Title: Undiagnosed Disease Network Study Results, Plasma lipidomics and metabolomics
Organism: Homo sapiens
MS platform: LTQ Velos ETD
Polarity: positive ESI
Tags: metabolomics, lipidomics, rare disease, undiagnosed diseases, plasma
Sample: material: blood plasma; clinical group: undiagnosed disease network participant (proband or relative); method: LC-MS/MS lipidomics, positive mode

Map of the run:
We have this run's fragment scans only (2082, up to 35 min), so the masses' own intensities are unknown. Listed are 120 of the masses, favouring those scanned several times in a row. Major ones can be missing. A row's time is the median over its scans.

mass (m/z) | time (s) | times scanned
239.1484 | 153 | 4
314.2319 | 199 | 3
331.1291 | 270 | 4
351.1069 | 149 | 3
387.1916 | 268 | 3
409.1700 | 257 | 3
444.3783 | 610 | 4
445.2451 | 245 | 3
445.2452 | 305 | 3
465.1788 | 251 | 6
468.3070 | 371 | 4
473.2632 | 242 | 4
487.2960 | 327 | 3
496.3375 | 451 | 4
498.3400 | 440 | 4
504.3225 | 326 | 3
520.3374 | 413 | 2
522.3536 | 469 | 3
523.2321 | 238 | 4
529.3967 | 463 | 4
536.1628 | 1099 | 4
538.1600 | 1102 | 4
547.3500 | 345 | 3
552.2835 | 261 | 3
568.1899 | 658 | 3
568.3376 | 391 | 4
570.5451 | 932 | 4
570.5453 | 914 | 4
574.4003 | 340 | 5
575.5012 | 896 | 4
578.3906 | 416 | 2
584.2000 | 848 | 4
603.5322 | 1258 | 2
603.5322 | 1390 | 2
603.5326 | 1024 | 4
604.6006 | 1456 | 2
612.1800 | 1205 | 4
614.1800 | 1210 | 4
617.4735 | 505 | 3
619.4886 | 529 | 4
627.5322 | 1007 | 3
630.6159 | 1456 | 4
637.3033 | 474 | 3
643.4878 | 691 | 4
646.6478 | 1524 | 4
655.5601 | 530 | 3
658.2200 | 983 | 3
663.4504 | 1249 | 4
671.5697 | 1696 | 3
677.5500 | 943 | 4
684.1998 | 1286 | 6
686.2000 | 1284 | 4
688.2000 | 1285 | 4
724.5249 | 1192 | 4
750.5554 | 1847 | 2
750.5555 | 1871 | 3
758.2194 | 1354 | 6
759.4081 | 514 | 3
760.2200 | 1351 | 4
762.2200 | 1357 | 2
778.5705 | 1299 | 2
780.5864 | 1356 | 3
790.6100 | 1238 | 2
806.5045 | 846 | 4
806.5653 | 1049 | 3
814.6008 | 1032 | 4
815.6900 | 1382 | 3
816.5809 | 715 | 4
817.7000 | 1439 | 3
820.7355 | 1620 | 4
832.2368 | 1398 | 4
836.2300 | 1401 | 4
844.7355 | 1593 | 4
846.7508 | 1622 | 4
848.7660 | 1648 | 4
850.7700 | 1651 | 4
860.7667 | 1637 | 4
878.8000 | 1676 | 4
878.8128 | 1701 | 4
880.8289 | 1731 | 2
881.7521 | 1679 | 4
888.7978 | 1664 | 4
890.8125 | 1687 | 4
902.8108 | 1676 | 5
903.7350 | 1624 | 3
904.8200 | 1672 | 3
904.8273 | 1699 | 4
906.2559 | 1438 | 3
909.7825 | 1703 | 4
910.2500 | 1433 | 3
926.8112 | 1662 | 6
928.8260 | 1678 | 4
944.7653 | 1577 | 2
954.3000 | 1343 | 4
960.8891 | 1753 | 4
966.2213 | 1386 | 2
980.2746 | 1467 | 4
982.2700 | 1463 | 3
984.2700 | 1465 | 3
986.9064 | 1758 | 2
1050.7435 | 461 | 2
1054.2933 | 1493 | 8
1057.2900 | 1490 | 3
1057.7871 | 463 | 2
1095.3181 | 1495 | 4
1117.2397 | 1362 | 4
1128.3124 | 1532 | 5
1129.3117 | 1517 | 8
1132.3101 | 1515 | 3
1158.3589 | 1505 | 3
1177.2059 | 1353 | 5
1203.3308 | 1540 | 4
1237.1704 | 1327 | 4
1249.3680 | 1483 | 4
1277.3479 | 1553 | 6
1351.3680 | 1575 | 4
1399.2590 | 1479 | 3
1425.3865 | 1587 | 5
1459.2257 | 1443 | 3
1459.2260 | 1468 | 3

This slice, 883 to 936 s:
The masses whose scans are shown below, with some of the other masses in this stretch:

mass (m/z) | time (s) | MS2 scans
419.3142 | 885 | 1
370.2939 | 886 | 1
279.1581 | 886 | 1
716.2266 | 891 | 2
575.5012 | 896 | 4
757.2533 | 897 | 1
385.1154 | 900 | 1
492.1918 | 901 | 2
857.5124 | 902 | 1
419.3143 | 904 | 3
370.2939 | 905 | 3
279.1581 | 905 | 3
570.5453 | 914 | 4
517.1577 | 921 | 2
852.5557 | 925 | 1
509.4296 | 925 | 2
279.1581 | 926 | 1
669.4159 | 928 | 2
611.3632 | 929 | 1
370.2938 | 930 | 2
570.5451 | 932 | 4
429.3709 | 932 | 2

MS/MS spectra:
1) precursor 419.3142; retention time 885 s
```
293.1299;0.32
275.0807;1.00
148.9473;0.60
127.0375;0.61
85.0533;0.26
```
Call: Ion formula probably C26H43O4+. A better scan would help confirm this. Some main peaks are unassigned, so the spectrum may be mixed.

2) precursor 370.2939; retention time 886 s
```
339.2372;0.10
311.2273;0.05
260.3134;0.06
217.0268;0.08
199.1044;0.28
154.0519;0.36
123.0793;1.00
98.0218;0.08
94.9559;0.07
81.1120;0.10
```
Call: Ion formula probably C21H40NO4+.
Annotated peaks: 123.0793 C8H11O+

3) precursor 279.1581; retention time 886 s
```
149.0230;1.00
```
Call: Tentatively Dibutyl phthalate, CCCCOC(=O)c1ccccc1C(=O)OCCCC or a related isomer (C16H22O4, [M+H]+). Class: Benzene and substituted derivatives.
Annotated peaks: 149.0230 C8H5O3+ loss of C8H18O

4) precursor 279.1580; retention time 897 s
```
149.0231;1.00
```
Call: Ion C16H23O4+, likely [M+H]+ of C16H22O4; structure open. Class: Benzene and substituted derivatives. A better scan would help confirm this.
Possible structures for C16H22O4 [M+H]+ (probability): Diisobutyl phthalate, CC(C)COC(=O)c1ccccc1C(=O)OCC(C)C, p=27% | Dibutyl phthalate, CCCCOC(=O)c1ccccc1C(=O)OCCCC, p=7% | Octyl hydrogen phthalate, CCCCCCCCOC(=O)c1ccccc1C(=O)O, p=5% | not listed, p=61%
Annotated peaks: 149.0231 C8H5O3+ loss of C8H18O

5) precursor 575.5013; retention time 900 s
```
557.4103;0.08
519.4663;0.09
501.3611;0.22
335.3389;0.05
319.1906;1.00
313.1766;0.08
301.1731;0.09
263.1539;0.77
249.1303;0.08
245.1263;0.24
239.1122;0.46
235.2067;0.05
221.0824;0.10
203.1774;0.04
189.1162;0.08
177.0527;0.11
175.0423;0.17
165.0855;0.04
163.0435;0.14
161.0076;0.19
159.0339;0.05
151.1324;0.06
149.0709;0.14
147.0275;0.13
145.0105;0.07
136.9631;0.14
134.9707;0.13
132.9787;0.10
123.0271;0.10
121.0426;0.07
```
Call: Composition C37H67O4+; not identified further. A better scan would help confirm this. Some main peaks are unassigned, so the spectrum may be mixed.

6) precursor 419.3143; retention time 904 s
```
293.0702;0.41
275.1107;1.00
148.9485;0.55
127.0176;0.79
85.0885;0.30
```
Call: Ion formula probably C26H43O4+. A better scan would help confirm this. Some main peaks are unassigned, so the spectrum may be mixed.

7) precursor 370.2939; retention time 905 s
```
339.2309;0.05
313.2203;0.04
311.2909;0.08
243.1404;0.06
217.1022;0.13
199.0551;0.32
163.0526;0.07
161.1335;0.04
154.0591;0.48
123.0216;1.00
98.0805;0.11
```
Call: Ion formula probably C21H40NO4+. A better scan would help confirm this.

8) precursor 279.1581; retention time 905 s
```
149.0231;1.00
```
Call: Ion C16H23O4+, likely [M+H]+ of C16H22O4; structure open. Class: Benzene and substituted derivatives.
Possible structures for C16H22O4 [M+H]+ (probability): Dibutyl phthalate, CCCCOC(=O)c1ccccc1C(=O)OCCCC, p=27% | Diisobutyl phthalate, CC(C)COC(=O)c1ccccc1C(=O)OCC(C)C, p=6% | Octyl hydrogen phthalate, CCCCCCCCOC(=O)c1ccccc1C(=O)O, p=6% | not listed, p=61%
Annotated peaks: 149.0231 C8H5O3+ loss of C8H18O

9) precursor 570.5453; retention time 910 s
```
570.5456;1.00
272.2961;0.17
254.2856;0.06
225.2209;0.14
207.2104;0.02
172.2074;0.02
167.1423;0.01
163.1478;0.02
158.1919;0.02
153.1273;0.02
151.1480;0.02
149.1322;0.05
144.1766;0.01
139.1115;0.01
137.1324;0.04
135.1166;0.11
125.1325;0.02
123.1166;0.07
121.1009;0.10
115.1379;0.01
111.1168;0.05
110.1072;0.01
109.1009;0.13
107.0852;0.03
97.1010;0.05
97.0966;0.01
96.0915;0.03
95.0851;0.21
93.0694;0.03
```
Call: Low-mass fragments fit 163.1478 C12H19+, 153.1273 C10H17O+, 151.1480 C11H19+, 149.1322 C11H17+, 137.1324 C10H17+, 135.1166 C10H15+, 125.1325 C9H17+, 123.1166 C9H15+, 121.1009 C9H13+, 111.1168 C8H15+, 109.1009 C8H13+, 107.0852 C8H11+, 97.1010 C7H13+, 95.0851 C7H11+, 93.0694 C7H9+.

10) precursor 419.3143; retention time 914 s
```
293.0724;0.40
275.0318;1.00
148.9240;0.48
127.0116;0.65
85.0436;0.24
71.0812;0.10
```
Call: Ion formula probably C26H43O4+. A better scan would help confirm this. Some main peaks are unassigned, so the spectrum may be mixed.

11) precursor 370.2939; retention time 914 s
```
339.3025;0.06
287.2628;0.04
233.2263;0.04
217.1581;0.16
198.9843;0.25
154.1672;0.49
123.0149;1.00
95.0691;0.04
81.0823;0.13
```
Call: Ion formula probably C21H40NO4+. A better scan would help confirm this. Some main peaks are unassigned, so the spectrum may be mixed.

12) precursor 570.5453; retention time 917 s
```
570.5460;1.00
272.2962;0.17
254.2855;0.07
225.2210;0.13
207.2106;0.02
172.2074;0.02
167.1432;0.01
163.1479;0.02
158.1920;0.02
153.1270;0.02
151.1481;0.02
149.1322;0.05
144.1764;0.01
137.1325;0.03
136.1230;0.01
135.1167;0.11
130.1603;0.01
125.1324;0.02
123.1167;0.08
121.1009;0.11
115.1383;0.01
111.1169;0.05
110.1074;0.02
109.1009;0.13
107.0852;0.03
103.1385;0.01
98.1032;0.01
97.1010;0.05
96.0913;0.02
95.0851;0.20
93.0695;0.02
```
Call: Low-mass fragments fit 163.1479 C12H19+, 153.1270 C10H17O+, 151.1481 C11H19+, 149.1322 C11H17+, 137.1325 C10H17+, 135.1167 C10H15+, 125.1324 C9H17+, 123.1167 C9H15+, 121.1009 C9H13+, 111.1169 C8H15+, 109.1009 C8H13+, 107.0852 C8H11+, 97.1010 C7H13+, 95.0851 C7H11+, 93.0695 C7H9+.

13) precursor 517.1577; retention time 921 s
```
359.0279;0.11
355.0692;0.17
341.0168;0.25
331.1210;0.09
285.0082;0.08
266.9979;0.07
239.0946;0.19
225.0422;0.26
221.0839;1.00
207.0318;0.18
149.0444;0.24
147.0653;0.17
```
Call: Reads as siloxane background ion.

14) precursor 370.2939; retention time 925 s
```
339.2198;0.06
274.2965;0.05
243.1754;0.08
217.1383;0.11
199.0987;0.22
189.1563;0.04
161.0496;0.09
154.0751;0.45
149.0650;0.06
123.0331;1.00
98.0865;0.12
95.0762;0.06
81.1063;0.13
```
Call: Ion formula probably C21H40NO4+. A better scan would help confirm this. Some main peaks are unassigned, so the spectrum may be mixed.

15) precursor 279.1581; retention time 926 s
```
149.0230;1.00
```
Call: Ion C16H23O4+, likely [M+H]+ of C16H22O4; structure open. Class: Benzene and substituted derivatives.
Possible structures for C16H22O4 [M+H]+ (probability): Diisobutyl phthalate, CC(C)COC(=O)c1ccccc1C(=O)OCC(C)C, p=29% | Dibutyl phthalate, CCCCOC(=O)c1ccccc1C(=O)OCCCC, p=8% | Octyl hydrogen phthalate, CCCCCCCCOC(=O)c1ccccc1C(=O)O, p=6% | not listed, p=57%
Annotated peaks: 149.0230 C8H5O3+ loss of C8H18O

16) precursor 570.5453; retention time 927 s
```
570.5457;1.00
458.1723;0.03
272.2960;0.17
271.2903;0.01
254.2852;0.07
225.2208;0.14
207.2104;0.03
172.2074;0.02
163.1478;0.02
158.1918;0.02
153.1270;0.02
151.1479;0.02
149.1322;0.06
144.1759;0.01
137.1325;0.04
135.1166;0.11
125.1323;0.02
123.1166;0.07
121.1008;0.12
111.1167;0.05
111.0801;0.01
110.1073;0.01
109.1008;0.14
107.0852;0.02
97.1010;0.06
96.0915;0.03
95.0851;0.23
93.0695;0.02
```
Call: Low-mass fragments fit 163.1478 C12H19+, 153.1270 C10H17O+, 151.1479 C11H19+, 149.1322 C11H17+, 137.1325 C10H17+, 135.1166 C10H15+, 125.1323 C9H17+, 123.1166 C9H15+, 121.1008 C9H13+, 111.1167 C8H15+, 109.1008 C8H13+, 107.0852 C8H11+, 97.1010 C7H13+, 95.0851 C7H11+, 93.0695 C7H9+.

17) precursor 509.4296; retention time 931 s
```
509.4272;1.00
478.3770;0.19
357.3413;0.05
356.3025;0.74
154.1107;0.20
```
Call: Formula candidates: C30H57N2O4+, score 0.63. Top candidate: [M+H]+ of C30H56N2O4.

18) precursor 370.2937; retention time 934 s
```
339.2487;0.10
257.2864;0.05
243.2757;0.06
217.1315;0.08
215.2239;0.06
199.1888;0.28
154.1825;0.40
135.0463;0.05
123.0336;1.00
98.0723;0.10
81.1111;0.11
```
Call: Ion formula probably C21H40NO4+. A better scan would help confirm this. Some main peaks are unassigned, so the spectrum may be mixed.

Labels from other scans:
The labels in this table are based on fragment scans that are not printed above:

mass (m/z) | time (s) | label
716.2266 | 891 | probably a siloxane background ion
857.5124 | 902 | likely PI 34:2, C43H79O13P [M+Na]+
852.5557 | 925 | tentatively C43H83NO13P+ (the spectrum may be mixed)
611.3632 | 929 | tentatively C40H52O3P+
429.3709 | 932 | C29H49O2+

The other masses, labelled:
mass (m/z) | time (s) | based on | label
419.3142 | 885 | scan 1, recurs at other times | tentatively C26H43O4+ (the spectrum may be mixed) (perhaps background, or a peak's tail)
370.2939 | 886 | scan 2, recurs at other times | tentatively C21H40NO4+ (perhaps background, or a peak's tail)
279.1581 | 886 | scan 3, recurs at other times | tentatively Dibutyl phthalate or an isomer, C16H22O4 [M+H]+, usually a lab contaminant (perhaps background, or a peak's tail)
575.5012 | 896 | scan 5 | probably C37H67O4+ (the spectrum may be mixed)
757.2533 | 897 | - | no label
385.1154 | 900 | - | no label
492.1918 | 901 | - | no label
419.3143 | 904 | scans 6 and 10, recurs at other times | tentatively C26H43O4+ (the spectrum may be mixed) (perhaps background, or a peak's tail)
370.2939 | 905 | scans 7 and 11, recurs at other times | tentatively C21H40NO4+ (perhaps background, or a peak's tail)
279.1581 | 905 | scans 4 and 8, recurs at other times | probably C16H22O4 [M+H]+ (perhaps background, or a peak's tail)
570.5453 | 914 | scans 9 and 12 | no label
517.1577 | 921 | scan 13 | probably a siloxane background ion
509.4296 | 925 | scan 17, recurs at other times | no label (perhaps background, or a peak's tail)
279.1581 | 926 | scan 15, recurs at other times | probably C16H22O4 [M+H]+ (perhaps background, or a peak's tail)
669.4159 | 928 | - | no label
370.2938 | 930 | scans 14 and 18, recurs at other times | tentatively C21H40NO4+ (the spectrum may be mixed) (perhaps background, or a peak's tail)
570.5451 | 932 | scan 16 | no label